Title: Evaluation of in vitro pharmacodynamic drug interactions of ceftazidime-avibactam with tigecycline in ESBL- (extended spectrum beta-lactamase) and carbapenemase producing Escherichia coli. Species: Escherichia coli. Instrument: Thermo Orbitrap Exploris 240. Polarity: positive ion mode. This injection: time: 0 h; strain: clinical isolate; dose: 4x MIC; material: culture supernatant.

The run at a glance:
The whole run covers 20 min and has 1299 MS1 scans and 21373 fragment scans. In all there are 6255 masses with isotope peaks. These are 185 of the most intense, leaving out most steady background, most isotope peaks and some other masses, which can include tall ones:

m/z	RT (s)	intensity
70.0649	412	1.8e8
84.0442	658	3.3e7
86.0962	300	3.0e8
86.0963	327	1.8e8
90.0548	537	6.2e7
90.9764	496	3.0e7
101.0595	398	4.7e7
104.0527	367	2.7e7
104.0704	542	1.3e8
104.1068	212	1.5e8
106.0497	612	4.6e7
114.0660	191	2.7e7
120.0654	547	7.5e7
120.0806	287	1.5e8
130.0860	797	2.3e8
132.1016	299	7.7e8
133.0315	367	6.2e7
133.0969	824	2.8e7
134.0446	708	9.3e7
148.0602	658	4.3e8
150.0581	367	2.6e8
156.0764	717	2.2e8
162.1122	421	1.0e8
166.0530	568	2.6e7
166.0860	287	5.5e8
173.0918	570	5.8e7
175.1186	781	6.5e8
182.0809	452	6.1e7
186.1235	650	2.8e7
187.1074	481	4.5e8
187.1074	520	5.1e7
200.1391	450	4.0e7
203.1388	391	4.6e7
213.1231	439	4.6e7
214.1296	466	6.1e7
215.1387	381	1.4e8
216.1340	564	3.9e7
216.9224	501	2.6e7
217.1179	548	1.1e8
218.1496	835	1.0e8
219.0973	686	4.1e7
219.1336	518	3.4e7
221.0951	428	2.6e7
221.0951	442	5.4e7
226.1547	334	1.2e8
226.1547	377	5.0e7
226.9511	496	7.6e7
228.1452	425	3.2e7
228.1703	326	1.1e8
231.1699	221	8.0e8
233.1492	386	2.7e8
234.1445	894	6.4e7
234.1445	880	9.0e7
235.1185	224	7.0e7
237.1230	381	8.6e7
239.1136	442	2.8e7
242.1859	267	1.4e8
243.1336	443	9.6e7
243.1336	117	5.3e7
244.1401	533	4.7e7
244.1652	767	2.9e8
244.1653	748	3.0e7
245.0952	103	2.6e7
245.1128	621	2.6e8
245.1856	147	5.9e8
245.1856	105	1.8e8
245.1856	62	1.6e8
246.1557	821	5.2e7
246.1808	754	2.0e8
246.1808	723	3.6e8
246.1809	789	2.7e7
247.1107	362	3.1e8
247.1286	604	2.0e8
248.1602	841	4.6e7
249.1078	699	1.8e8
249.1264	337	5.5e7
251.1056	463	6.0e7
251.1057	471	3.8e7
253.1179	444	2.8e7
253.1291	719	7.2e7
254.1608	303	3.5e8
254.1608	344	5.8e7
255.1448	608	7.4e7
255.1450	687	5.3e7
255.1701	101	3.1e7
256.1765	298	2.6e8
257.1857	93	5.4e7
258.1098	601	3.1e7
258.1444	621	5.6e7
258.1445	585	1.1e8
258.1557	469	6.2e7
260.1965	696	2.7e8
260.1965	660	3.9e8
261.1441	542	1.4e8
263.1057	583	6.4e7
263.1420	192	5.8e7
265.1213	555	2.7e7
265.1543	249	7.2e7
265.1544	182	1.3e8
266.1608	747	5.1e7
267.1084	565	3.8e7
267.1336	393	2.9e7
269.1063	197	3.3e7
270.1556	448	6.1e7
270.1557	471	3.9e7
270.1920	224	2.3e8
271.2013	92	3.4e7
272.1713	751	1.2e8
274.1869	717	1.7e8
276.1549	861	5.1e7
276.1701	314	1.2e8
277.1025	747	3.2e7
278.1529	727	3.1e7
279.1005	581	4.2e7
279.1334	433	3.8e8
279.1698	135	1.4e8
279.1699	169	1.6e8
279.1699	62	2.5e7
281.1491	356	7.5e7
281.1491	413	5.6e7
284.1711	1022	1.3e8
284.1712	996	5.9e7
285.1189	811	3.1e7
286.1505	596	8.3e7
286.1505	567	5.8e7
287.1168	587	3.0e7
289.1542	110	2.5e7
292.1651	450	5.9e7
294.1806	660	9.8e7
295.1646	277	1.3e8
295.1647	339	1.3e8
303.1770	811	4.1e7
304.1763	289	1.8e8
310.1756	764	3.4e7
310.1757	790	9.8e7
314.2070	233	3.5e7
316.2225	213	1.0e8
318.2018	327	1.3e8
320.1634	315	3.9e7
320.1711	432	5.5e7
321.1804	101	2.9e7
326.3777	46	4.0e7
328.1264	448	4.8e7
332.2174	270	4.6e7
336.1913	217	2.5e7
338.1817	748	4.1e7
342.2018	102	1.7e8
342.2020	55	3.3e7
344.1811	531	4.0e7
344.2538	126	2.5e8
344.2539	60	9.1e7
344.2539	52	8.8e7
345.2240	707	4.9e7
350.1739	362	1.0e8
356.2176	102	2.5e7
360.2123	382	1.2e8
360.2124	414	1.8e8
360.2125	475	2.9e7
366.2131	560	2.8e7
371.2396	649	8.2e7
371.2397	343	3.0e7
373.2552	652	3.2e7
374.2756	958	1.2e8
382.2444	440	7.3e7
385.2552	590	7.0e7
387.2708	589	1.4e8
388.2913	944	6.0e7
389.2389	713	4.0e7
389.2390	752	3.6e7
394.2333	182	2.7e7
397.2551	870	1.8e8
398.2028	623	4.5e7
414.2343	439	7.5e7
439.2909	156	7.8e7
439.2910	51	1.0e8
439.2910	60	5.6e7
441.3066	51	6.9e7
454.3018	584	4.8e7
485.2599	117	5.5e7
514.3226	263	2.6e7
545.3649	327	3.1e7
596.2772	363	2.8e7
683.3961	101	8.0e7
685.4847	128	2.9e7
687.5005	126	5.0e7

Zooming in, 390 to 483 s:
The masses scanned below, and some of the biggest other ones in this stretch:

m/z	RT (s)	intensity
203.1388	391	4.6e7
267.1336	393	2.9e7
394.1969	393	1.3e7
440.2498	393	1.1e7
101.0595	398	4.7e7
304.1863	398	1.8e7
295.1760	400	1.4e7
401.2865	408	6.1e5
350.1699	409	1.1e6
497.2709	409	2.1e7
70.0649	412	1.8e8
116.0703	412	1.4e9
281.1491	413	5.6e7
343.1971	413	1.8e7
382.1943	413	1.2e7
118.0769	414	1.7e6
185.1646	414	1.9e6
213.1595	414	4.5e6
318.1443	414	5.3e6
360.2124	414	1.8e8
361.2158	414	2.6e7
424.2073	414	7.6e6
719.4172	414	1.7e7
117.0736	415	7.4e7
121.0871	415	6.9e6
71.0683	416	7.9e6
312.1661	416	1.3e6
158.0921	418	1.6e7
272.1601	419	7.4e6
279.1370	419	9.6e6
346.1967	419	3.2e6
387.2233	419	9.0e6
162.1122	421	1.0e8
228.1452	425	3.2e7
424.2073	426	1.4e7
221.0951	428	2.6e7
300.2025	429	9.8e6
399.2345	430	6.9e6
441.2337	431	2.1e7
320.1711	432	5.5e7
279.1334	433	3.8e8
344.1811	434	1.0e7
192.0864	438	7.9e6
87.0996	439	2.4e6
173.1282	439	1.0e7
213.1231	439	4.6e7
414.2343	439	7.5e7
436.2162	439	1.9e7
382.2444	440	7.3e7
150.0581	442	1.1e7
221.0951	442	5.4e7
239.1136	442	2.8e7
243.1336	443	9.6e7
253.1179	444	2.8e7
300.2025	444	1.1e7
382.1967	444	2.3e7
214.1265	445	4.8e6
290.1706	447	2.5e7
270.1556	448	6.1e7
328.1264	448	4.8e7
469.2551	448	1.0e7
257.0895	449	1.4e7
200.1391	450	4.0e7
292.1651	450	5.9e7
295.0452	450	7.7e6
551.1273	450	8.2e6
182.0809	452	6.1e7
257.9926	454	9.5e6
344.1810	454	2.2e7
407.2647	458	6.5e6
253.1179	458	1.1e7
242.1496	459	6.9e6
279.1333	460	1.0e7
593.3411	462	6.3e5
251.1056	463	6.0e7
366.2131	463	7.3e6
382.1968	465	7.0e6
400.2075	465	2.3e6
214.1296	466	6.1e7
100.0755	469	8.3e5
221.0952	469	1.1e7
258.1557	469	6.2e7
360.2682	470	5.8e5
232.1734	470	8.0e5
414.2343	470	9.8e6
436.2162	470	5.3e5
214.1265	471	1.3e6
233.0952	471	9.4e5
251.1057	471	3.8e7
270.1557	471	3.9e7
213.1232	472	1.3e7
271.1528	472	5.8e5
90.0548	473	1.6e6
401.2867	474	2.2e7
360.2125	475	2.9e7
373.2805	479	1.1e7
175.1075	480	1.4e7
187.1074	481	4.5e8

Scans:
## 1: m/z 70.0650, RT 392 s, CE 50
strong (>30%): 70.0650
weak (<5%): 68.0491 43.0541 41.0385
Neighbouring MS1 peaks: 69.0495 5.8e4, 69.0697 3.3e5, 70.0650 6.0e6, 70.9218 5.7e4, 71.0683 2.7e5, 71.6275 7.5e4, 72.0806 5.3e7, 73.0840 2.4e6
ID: The ion is C4H8N+.
Annotated peaks: 70.0650 = C4H8N+ (precursor) | 43.0541 = C3H7+ loss of HCN | 41.0385 = C3H5+ loss of CH3N

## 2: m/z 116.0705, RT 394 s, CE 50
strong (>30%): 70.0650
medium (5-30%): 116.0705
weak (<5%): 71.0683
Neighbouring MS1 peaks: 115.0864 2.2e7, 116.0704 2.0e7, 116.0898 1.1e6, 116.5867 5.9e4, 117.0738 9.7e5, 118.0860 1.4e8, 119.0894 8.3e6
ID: The ion is C5H10NO2+. Likely class: Carboxylic acids and derivatives. May be an in-source fragment.
Annotated peaks: 116.0705 = C5H10NO2+ (precursor) | 70.0650 = C4H8N+ loss of CH2O2

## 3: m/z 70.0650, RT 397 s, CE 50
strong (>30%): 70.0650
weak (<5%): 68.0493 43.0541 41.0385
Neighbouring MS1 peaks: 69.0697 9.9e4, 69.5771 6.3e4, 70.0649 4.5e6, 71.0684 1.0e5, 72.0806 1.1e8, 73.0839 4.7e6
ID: Elutes with scan 2, whose fragments include this mass, so it may be a piece broken off in the ion source. Going by this scan only: The ion is C4H8N+. May be an in-source fragment.
Annotated peaks: 70.0650 = C4H8N+ (precursor) | 43.0541 = C3H7+ loss of HCN | 41.0385 = C3H5+ loss of CH3N

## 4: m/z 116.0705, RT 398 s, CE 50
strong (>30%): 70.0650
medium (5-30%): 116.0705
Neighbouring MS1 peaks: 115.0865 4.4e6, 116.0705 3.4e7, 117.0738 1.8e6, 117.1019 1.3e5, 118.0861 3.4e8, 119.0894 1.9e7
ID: The ion is C5H10NO2+. A better scan would help confirm this.
Structure candidates for C5H9NO2 [M+H]+, most likely first: 23% Proline, O=C(O)C1CCCN1 | 77% other
Annotated peaks: 116.0705 = C5H10NO2+ (precursor) | 70.0650 = C4H8N+ loss of CH2O2

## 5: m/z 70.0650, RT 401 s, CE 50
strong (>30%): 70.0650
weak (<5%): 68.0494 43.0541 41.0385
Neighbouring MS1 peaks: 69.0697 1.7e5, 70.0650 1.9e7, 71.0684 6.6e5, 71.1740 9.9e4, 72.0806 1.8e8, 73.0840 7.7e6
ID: Appears at about the same time as scan 2, whose fragments include this mass, so it may be a piece formed before the scan. Without that clue: The ion is C4H8N+.
Annotated peaks: 70.0650 = C4H8N+ (precursor) | 43.0541 = C3H7+ loss of HCN | 41.0385 = C3H5+ loss of CH3N

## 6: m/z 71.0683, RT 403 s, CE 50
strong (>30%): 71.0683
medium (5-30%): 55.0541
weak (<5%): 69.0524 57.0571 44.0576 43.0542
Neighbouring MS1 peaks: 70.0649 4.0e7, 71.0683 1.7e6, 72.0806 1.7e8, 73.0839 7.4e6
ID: The ion is C4H8N+. What was isolated is the M+1 isotope of that ion.

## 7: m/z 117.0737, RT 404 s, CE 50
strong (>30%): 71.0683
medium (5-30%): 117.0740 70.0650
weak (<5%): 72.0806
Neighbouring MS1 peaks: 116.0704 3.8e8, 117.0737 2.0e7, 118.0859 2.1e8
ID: The ion is C5H10NO2+. What was isolated is the M+1 isotope of that ion.

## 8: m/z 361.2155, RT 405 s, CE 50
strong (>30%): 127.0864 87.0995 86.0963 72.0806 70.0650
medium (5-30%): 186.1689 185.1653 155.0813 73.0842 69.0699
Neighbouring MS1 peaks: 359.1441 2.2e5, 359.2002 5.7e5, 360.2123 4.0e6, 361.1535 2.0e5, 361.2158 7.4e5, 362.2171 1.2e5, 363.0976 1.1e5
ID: Likely formula C16H29N3O6 ([M+H]+, ion C16H30N3O6+). What was isolated is the M+1 isotope of that ion.

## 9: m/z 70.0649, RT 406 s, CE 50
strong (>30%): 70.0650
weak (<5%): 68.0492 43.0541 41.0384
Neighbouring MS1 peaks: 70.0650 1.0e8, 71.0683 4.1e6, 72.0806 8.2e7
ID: This mass peaks at the same time as that of scan 2, which has this ion among its fragments, so it may be a piece formed before the scan. Without that clue: The ion is C4H8N+. May be an in-source fragment.
Annotated peaks: 70.0650 = C4H8N+ (precursor) | 43.0541 = C3H7+ loss of HCN | 41.0384 = C3H5+ loss of CH3N

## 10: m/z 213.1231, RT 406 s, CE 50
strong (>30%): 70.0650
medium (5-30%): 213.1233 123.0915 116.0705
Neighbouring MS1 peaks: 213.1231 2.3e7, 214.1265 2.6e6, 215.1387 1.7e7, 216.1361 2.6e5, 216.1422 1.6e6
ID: [M+H]+ of C10H16N2O3; a weak lead is Pro-Pro, O=C(O)C1CCCN1C(=O)C1CCCN1 or something close to it. Likely class: Carboxylic acids and derivatives.
Annotated peaks: 213.1233 = C10H17N2O3+ (precursor) | 123.0915 = C7H11N2+ loss of C3H6O3 | 116.0705 = C5H10NO2+ loss of C5H7NO | 70.0650 = C4H8N+

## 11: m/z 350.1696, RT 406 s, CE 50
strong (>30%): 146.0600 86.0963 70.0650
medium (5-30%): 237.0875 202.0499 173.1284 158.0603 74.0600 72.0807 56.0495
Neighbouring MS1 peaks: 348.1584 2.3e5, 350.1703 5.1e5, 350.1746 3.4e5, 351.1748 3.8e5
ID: By mass alone: 173.1284 C8H17N2O2+, 86.0963 C5H12N+, 74.0600 C3H8NO+, 72.0807 C4H10N+, 70.0650 C4H8N+, 56.0495 C3H6N+. Commonly read as 86.0963 (leucine or isoleucine immonium), 70.0650 (proline immonium), though other structures fit.

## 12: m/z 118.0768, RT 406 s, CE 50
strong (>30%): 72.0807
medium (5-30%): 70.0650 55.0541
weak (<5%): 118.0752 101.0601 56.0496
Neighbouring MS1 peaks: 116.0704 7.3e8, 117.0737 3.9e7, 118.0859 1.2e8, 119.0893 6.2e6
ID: By mass alone: 55.0541 C4H7+. The spectrum may be mixed.

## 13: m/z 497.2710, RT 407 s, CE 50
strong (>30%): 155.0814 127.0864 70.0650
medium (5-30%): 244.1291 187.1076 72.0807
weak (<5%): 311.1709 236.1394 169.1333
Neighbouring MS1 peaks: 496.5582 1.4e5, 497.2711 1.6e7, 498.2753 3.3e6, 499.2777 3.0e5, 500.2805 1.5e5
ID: [M+H]+ of C22H36N6O7; a weak lead is CC(NC(=O)C1CCCN1C(=O)CNC(=O)C(NC(=O)C1CCCN1C(=O)CN)C(C)C)C(=O)O or something close to it. Likely class: Polypeptides.
Annotated peaks: 244.1291 = C10H18N3O4+ | 236.1394 = C12H18N3O2+ | 187.1076 = C8H15N2O3+ | 155.0814 = C7H11N2O2+ | 127.0864 = C6H11N2O+ | 72.0807 = C4H10N+ | 70.0650 = C4H8N+

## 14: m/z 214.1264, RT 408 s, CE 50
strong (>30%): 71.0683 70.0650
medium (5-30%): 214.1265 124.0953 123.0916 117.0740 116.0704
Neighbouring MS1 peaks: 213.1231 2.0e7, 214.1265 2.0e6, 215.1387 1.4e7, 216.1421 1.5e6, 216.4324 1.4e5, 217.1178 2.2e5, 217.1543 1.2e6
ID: [M+H]+ of C10H16N2O3; a weak lead is Pro-Pro, O=C(O)C1CCCN1C(=O)C1CCCN1 or something close to it. Likely class: Carboxylic acids and derivatives. What was isolated is the M+1 isotope of that ion.

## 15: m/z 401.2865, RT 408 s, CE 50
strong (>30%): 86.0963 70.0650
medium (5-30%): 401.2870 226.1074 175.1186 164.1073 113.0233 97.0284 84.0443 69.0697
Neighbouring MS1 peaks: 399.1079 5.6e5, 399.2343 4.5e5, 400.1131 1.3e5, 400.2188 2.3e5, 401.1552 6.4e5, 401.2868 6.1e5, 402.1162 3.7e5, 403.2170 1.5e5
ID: Likely leucylisoleucylarginine, CCC(C)C(NC(=O)C(N)CC(C)C)C(=O)NC(CCCN=C(N)N)C(=O)O or a close isomer (C18H36N6O4, [M+H]+). Likely class: Polypeptides. The spectrum may be mixed.
Annotated peaks: 401.2870 = C18H37N6O4+ (precursor) | 226.1074 = C11H16NO4+ | 175.1186 = C6H15N4O2+ | 164.1073 = C10H14NO+ | 113.0233 = C5H5O3+ | 97.0284 = C5H5O2+ | 86.0963 = C5H12N+ | 84.0443 = C4H6NO+ | 70.0650 = C4H8N+ | 69.0697 = C5H9+

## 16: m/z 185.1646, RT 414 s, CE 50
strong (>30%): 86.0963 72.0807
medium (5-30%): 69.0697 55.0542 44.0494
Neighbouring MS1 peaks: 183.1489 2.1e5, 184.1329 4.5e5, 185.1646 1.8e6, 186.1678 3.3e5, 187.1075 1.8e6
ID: The ion is C10H21N2O+. Likely class: Carboxylic acids and derivatives.
Annotated peaks: 86.0963 = C5H12N+ loss of C5H9NO | 72.0807 = C4H10N+ | 69.0697 = C5H9+ | 55.0542 = C4H7+ | 44.0494 = C2H6N+

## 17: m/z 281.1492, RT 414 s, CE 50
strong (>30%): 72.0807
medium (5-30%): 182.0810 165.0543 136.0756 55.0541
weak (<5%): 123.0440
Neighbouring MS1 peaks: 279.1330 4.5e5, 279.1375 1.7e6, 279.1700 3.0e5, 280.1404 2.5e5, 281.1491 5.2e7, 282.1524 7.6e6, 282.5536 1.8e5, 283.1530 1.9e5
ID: Val-Tyr, C14H20N2O4, [M+H]+, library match (level 2). SMILES CC(C)C(N)C(=O)NC(Cc1ccc(O)cc1)C(=O)O. Class: Organic acids and derivatives / Carboxylic acids and derivatives.
Annotated peaks: 182.0810 = C9H12NO3+ (piece *NC(Cc1ccc(O)cc1)C(=O)O) | 165.0543 = C9H9O3+ (piece *C(Cc1ccc(O)cc1)C(=O)O) | 136.0756 = C8H10NO+ tyrosine immonium | 123.0440 = C7H7O2+ | 72.0807 = C4H10N+ valine immonium | 55.0541 = C4H7+

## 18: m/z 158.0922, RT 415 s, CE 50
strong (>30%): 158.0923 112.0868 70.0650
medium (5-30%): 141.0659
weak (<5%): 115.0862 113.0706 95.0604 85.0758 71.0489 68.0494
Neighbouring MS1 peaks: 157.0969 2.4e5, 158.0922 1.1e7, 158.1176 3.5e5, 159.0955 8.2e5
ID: The ion is C6H12N3O2+. Likely class: Carboxylic acids and derivatives.
Annotated peaks: 158.0923 = C6H12N3O2+ (precursor) | 141.0659 = C6H9N2O2+ loss of NH3 | 112.0868 = C5H10N3+ loss of CH2O2 | 71.0489 = C4H7O+ loss of C2H5N3O | 70.0650 = C4H8N+ loss of C2H4N2O2

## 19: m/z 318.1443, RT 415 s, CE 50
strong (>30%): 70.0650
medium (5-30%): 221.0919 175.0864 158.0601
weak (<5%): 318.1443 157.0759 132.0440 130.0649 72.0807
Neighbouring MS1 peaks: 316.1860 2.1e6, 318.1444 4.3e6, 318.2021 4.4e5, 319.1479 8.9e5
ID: The ion is C16H20N3O4+. Likely class: Carboxylic acids and derivatives.
Annotated peaks: 318.1443 = C16H20N3O4+ (precursor) | 221.0919 = C11H13N2O3+ loss of C5H7NO | 175.0864 = C10H11N2O+ | 158.0601 = C10H8NO+ | 70.0650 = C4H8N+

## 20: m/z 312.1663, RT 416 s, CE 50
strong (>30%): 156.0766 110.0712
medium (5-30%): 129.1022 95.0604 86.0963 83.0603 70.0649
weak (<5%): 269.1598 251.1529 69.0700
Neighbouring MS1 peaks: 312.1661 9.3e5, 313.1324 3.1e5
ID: Likely formula C13H21N5O4 ([M+H]+, ion C13H22N5O4+). Likely class: Carboxylic acids and derivatives.
Structure candidates for C13H21N5O4 [M+H]+, most likely first: 9% CC(C)CC(NC(N)=O)C(=O)NC(Cc1cnc[nH]1)C(=O)O (in silico) | 5% CCC(C)C(NC(N)=O)C(=O)NC(Cc1cnc[nH]1)C(=O)O (in silico) | 86% other
Annotated peaks: 269.1598 = C12H21N4O3+ loss of HNCO | 156.0766 = C6H10N3O2+ | 129.1022 = C6H13N2O+ | 110.0712 = C5H8N3+ | 95.0604 = C5H7N2+ | 86.0963 = C5H12N+ | 83.0603 = C4H7N2+ | 70.0649 = C4H8N+ | 69.0700 = C5H9+

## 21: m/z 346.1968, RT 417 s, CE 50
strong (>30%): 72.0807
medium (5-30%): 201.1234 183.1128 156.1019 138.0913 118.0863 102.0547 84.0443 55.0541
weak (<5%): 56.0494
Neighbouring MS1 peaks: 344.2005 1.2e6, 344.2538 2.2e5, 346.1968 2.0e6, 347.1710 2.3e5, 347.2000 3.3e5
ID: Likely formula C15H27N3O6 ([M+H]+, ion C15H28N3O6+). Likely class: Polypeptides.
Structure candidates for C15H27N3O6 [M+H]+, most likely first: 49% Glu-Val-Val, CC(C)C(NC(=O)C(NC(=O)C(N)CCC(=O)O)C(C)C)C(=O)O | 6% Val-Glu-Val, CC(C)C(N)C(=O)NC(CCC(=O)O)C(=O)NC(C(=O)O)C(C)C | 45% other
Annotated peaks: 201.1234 = C9H17N2O3+ | 183.1128 = C9H15N2O2+ | 156.1019 = C8H14NO2+ | 138.0913 = C8H12NO+ | 118.0863 = C5H12NO2+ | 102.0547 = C4H8NO2+ | 84.0443 = C4H6NO+ | 72.0807 = C4H10N+ | 55.0541 = C4H7+

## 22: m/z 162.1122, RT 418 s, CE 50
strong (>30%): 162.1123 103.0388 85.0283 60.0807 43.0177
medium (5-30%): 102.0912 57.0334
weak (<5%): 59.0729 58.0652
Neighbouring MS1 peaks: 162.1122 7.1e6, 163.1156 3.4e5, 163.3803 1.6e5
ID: The ion is C7H16NO3+. Likely class: Organonitrogen compounds.
Annotated peaks: 162.1123 = C7H16NO3+ (precursor) | 103.0388 = C4H7O3+ loss of C3H9N | 102.0912 = C5H12NO+ loss of C2H4O2 | 85.0283 = C4H5O2+ | 60.0807 = C3H10N+ | 57.0334 = C3H5O+ | 43.0177 = C2H3O+

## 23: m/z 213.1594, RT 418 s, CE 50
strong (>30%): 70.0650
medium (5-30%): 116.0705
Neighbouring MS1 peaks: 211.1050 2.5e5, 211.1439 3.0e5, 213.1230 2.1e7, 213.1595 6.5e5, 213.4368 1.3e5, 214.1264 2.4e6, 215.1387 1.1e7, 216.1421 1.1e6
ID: The ion is C11H21N2O2+.
Annotated peaks: 116.0705 = C5H10NO2+ loss of C6H11N | 70.0650 = C4H8N+

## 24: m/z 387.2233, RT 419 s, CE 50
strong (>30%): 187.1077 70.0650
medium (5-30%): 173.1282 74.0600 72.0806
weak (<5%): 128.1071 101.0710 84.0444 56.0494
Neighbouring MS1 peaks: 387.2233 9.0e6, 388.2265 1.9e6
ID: Likely formula C17H30N4O6 ([M+H]+, ion C17H31N4O6+).
Structure candidates for C17H30N4O6 [M+H]+, most likely first: 18% CC(NC(=O)C1CCCN1C(=O)C(NC(=O)C(N)C(C)O)C(C)C)C(=O)O (in silico) | 6% CC(C)C(NC(=O)C(N)C(C)O)C(=O)N1CCCC1C(=O)N(C)CC(=O)O | 76% other
Annotated peaks: 187.1077 = C8H15N2O3+ | 173.1282 = C8H17N2O2+ | 128.1071 = C7H14NO+ | 101.0710 = C4H9N2O+ | 74.0600 = C3H8NO+ | 72.0806 = C4H10N+ | 70.0650 = C4H8N+

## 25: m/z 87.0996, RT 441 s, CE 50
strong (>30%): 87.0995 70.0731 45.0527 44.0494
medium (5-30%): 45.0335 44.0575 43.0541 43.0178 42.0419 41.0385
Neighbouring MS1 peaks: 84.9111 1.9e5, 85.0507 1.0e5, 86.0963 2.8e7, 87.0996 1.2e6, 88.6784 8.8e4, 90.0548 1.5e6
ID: The ion is C5H12N+. What was isolated is the M+1 isotope of that ion.

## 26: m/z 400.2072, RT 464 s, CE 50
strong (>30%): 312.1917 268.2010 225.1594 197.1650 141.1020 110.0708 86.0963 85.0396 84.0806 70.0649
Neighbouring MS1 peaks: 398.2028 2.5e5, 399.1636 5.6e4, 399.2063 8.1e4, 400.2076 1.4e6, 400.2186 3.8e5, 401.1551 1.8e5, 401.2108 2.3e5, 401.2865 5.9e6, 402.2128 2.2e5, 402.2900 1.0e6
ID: The ion is C18H30N3O7+. Another ion of the same compound would help confirm this.
Annotated peaks: 312.1917 = C15H26N3O4+ loss of C3H4O3 | 268.2010 = C14H26N3O2+ | 225.1594 = C12H21N2O2+ | 197.1650 = C11H21N2O+ | 141.1020 = C7H13N2O+ | 110.0708 = C5H8N3+ | 86.0963 = C5H12N+ | 85.0396 = C3H5N2O+ | 84.0806 = C5H10N+ | 70.0649 = C4H8N+

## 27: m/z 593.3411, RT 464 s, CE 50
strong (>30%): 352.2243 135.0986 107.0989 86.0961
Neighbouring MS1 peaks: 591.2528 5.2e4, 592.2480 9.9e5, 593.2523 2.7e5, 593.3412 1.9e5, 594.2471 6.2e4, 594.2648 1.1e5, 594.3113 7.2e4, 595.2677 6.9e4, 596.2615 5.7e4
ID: Likely formula C27H50N6O6 ([M+K]+, ion C27H50KN6O6+). Likely class: Polypeptides. Another ion of the same compound would help confirm this.
Annotated peaks: 352.2243 = C18H35KNO3+ | 86.0961 = C5H12N+

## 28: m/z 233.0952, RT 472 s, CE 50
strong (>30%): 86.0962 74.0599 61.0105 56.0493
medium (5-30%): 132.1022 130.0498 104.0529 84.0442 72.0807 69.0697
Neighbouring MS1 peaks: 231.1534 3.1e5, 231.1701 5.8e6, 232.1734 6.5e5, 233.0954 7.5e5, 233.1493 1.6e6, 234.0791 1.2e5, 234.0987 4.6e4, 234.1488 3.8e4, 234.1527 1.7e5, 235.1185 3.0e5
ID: Ion formula probably C9H17N2O3S+. The spectrum may be mixed.
Annotated peaks: 132.1022 = C6H14NO2+ | 130.0498 = C5H8NO3+ | 104.0529 = C4H10NS+ | 86.0962 = C5H12N+ | 84.0442 = C4H6NO+ | 74.0599 = C3H8NO+ | 72.0807 = C4H10N+ | 69.0697 = C5H9+ | 61.0105 = C2H5S+ | 56.0493 = C3H6N+

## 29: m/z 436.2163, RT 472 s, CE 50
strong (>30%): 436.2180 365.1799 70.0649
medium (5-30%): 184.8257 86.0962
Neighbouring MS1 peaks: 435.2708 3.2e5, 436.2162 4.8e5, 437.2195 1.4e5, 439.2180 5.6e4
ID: Ion formula probably C18H31N5NaO6+. A better scan would help confirm this.
Annotated peaks: 436.2180 = C18H31N5NaO6+ (precursor) | 365.1799 = C15H26N4NaO5+ loss of C3H5NO | 86.0962 = C5H12N+ | 70.0649 = C4H8N+

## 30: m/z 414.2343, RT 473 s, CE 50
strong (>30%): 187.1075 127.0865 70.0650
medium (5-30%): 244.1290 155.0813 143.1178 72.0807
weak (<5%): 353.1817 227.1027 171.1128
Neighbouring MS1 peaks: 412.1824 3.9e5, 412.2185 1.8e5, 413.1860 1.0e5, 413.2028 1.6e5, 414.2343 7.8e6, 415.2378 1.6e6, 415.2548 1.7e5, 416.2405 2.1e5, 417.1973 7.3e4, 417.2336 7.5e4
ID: [M+H]+ of C18H31N5O6; a weak lead is CC(N)C(=O)NC(C(=O)NCC(=O)N1CCCC1C(=O)NC(C)C(=O)O)C(C)C or something close to it. Likely class: Polypeptides.
Structure candidates for C18H31N5O6 [M+H]+, most likely first: 39% CC(N)C(=O)NC(C(=O)NCC(=O)N1CCCC1C(=O)NC(C)C(=O)O)C(C)C | 3% CC(NC(=O)C1CCCN1C(=O)CNC(=O)C(C)NC(=O)C(N)C(C)C)C(=O)O (in silico) | 58% other
Annotated peaks: 244.1290 = C10H18N3O4+ | 187.1075 = C8H15N2O3+ | 155.0813 = C7H11N2O2+ | 143.1178 = C7H15N2O+ | 127.0865 = C6H11N2O+ | 72.0807 = C4H10N+ | 70.0650 = C4H8N+

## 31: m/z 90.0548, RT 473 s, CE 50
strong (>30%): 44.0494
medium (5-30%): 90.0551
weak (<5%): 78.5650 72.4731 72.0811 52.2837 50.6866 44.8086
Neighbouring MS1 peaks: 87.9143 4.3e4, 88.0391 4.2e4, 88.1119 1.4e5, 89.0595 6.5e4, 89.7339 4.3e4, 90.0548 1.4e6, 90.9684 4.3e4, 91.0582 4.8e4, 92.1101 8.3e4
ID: [M+H]+ of C3H7NO2; best candidate, uncertain: Alanine, CC(N)C(=O)O. Likely class: Carboxylic acids and derivatives.
Structure candidates for C3H7NO2 [M+H]+, most likely first: 51% Alanine, CC(N)C(=O)O | 13% Sarcosine, CNCC(=O)O | 36% other
Annotated peaks: 90.0551 = C3H8NO2+ (precursor) | 44.0494 = C2H6N+ loss of CH2O2

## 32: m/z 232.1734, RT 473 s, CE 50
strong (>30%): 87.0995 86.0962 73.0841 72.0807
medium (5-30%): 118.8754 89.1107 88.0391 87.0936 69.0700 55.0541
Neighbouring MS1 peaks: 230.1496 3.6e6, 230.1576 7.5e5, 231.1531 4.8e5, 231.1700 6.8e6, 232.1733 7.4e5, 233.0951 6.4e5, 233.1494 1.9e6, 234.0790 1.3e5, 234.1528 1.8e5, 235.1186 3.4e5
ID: [M+H]+ of C11H22N2O3; a weak lead is ValylIsoleucine, CCC(C)C(NC(=O)C(N)C(C)C)C(=O)O or something close to it. Likely class: Carboxylic acids and derivatives. What was isolated is the M+1 isotope of that ion.

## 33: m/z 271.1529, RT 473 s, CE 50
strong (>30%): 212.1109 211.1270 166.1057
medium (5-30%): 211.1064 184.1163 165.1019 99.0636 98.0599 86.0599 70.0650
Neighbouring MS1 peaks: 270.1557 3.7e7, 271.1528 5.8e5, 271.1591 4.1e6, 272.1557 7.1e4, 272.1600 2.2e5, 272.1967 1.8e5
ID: By mass alone: 165.1019 C9H13N2O+, 98.0599 C5H8NO+, 86.0599 C4H8NO+, 70.0650 C4H8N+. Commonly read as 70.0650 (proline immonium), though other structures fit. The spectrum may be mixed.

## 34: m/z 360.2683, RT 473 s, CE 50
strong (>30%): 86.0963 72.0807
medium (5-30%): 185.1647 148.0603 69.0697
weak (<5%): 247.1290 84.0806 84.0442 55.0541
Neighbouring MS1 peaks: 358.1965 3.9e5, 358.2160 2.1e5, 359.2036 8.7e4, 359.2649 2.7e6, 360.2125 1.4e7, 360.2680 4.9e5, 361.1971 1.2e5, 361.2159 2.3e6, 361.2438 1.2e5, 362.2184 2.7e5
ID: Likely formula C17H34N4O4 ([M+H]+, ion C17H35N4O4+). What was isolated is the M+1 isotope of that ion. The spectrum may be mixed.

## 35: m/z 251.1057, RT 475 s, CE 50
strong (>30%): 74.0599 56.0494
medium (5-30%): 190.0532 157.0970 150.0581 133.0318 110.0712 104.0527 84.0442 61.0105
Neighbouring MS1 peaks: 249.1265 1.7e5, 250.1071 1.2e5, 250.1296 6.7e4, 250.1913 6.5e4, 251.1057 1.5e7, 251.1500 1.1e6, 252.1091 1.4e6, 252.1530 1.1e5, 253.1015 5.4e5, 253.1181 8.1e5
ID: Level 3: C9H18N2O4S | [M+H]+ | Thr-Met or isomer | CSCCC(NC(=O)C(N)C(C)O)C(=O)O. Belongs to Carboxylic acids and derivatives.
Annotated peaks: 190.0532 = C7H12NO3S+ loss of C2H7NO | 157.0970 = C7H13N2O2+ loss of C2H6O2S | 150.0581 = C5H12NO2S+ | 133.0318 = C5H9O2S+ | 104.0527 = C4H10NS+ | 84.0442 = C4H6NO+ | 74.0599 = C3H8NO+ | 61.0105 = C2H5S+ | 56.0494 = C3H6N+

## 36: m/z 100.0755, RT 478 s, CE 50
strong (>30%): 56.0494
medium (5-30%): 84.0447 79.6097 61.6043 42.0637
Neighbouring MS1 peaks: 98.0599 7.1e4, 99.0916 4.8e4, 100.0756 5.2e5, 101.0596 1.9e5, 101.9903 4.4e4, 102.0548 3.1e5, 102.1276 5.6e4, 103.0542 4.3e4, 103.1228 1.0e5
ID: The ion is C5H10NO+.
Annotated peaks: 84.0447 = C4H6NO+ loss of CH4 | 56.0494 = C3H6N+ loss of C2H4O

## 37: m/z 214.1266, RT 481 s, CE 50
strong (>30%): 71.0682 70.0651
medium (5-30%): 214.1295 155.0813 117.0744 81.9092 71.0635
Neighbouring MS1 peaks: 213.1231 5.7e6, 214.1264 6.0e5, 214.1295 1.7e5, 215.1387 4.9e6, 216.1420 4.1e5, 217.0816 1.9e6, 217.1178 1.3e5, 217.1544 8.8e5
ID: [M+H]+ of C10H16N2O3; a weak lead is Pro-Pro, O=C(O)C1CCCN1C(=O)C1CCCN1 or something close to it. Likely class: Carboxylic acids and derivatives. What was isolated is the M+1 isotope of that ion.

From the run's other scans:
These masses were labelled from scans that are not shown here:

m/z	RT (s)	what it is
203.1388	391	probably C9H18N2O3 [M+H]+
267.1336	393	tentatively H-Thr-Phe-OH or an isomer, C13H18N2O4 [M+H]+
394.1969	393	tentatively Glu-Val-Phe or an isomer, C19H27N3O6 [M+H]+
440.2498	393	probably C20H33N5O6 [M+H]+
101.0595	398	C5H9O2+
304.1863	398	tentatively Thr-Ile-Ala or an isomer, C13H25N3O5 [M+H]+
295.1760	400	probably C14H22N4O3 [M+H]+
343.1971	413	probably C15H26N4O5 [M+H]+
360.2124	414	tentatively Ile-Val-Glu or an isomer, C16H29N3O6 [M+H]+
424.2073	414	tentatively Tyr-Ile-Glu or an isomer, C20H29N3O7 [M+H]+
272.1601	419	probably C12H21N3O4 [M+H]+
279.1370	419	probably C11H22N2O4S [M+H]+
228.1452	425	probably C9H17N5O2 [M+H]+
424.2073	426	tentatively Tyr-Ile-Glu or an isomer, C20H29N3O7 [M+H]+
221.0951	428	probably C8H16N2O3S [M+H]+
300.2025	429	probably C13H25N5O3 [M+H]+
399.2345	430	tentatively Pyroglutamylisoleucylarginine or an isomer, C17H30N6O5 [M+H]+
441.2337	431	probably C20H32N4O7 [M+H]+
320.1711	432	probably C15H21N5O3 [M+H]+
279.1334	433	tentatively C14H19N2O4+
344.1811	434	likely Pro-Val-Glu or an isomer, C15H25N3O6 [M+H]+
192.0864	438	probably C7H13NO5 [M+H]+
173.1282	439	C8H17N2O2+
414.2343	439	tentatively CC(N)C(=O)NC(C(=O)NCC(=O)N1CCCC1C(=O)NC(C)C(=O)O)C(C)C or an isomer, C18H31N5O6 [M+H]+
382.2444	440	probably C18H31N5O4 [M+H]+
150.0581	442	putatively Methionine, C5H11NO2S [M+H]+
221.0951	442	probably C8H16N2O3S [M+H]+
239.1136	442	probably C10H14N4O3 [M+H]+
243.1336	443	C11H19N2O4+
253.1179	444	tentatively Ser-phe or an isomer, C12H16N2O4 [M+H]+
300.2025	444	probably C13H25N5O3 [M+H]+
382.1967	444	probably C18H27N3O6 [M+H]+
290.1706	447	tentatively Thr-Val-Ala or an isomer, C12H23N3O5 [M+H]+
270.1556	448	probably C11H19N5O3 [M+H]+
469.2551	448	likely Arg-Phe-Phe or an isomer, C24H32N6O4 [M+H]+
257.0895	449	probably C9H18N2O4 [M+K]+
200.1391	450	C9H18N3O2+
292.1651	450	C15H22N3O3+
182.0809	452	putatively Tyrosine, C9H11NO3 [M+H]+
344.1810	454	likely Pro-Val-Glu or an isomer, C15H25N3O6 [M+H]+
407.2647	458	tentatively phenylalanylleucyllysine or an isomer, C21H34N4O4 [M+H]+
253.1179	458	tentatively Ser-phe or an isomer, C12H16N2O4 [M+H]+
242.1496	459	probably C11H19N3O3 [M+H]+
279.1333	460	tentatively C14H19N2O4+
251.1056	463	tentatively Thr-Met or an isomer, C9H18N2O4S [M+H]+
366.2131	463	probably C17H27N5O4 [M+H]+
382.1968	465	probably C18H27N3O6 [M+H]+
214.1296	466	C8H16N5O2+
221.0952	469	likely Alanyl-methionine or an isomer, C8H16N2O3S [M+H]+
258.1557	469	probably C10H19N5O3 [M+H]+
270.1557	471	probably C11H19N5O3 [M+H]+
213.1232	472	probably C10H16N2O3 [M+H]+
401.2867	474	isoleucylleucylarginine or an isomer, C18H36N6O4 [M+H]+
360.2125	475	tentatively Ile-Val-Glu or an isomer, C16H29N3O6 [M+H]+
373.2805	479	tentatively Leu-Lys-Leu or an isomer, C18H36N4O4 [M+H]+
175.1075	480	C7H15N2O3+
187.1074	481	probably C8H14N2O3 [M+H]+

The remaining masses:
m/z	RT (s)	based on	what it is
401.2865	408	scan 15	likely leucylisoleucylarginine or an isomer, C18H36N6O4 [M+H]+ (the spectrum may be mixed)
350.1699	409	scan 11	unknown
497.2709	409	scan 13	tentatively CC(NC(=O)C1CCCN1C(=O)CNC(=O)C(NC(=O)C1CCCN1C(=O)CN)C(C)C)C(=O)O or an isomer, C22H36N6O7 [M+H]+
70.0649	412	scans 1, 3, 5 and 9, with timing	C4H8N+, probably an in-source fragment of the molecule that gives 116.0703 (C5H10NO2+)
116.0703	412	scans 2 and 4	C5H10NO2+
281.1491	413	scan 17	putatively Val-Tyr, C14H20N2O4 [M+H]+
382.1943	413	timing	probably [M+Na]+ of the molecule that gives 360.2124 (tentatively Ile-Val-Glu or an isomer)
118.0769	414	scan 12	unknown
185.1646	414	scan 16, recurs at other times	C10H21N2O+ (perhaps background, or a peak's tail)
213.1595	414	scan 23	C11H21N2O2+
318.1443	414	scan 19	C16H20N3O4+
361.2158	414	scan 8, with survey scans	probably an isotope peak of 360.2124
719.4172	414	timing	probably [2M+H]+ of the molecule that gives 360.2124 (tentatively Ile-Val-Glu or an isomer)
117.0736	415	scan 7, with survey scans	probably an isotope peak of 116.0703
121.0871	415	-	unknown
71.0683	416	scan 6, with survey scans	probably an isotope peak of 70.0649
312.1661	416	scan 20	probably C13H21N5O4 [M+H]+
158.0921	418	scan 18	C6H12N3O2+
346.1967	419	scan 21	probably C15H27N3O6 [M+H]+
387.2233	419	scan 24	probably C17H30N4O6 [M+H]+
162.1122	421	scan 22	C7H16NO3+
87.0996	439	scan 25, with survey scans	probably an isotope peak of 86.0963
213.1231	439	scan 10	tentatively Pro-Pro or an isomer, C10H16N2O3 [M+H]+
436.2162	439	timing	probably [M+Na]+ of the molecule that gives 414.2343 (C18H31N5O6)
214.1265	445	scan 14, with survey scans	probably an isotope peak of 213.1231
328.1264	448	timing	probably [M+K]+ of the molecule that gives 290.1706 (tentatively Thr-Val-Ala or an isomer)
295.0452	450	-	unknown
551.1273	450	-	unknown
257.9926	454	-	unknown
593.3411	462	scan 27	probably C27H50N6O6 [M+K]+
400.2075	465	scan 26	probably C18H30N3O7+
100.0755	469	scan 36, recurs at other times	C5H10NO+ (perhaps background, or a peak's tail)
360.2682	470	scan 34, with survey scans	probably an isotope peak of 359.2649
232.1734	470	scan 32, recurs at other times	perhaps an isotope peak of C11H23N2O3+ (perhaps background, or a peak's tail)
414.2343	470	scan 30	tentatively CC(N)C(=O)NC(C(=O)NCC(=O)N1CCCC1C(=O)NC(C)C(=O)O)C(C)C or an isomer, C18H31N5O6 [M+H]+
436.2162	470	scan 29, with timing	probably [M+Na]+ of the molecule that gives 414.2343 (C18H31N5O6)
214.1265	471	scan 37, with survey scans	probably an isotope peak of 213.1232
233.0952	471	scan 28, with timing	probably [M+H-H2O]+ of the molecule that gives 251.1057 (tentatively Thr-Met or an isomer)
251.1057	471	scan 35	tentatively Thr-Met or an isomer, C9H18N2O4S [M+H]+
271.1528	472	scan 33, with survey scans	probably an isotope peak of 270.1557
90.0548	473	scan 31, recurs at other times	tentatively Alanine, C3H7NO2 [M+H]+ (perhaps background, or a peak's tail)

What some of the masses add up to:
- At 414 s, 3 masses probably come from one molecule, tentatively Ile-Val-Glu or an isomer (C16H29N3O6): 360.2124 [M+H]+, 382.1943 [M+Na]+ and 719.4172 [2M+H]+.
- At 439 s, 2 masses probably come from one molecule, tentatively CC(N)C(=O)NC(C(=O)NCC(=O)N1CCCC1C(=O)NC(C)C(=O)O)C(C)C or an isomer (C18H31N5O6): 414.2343 [M+H]+ and 436.2162 [M+Na]+.
- At 447 s, 2 masses probably come from one molecule, tentatively Thr-Val-Ala or an isomer (C12H23N3O5): 290.1706 [M+H]+ and 328.1264 [M+K]+.
- At 470 s, 2 masses probably come from one molecule, tentatively CC(N)C(=O)NC(C(=O)NCC(=O)N1CCCC1C(=O)NC(C)C(=O)O)C(C)C or an isomer (C18H31N5O6): 414.2343 [M+H]+ and 436.2162 [M+Na]+.
- At 471 s, 2 masses probably come from one molecule, tentatively Thr-Met or an isomer (C9H18N2O4S): 251.1057 [M+H]+ and 233.0952 [M+H-H2O]+.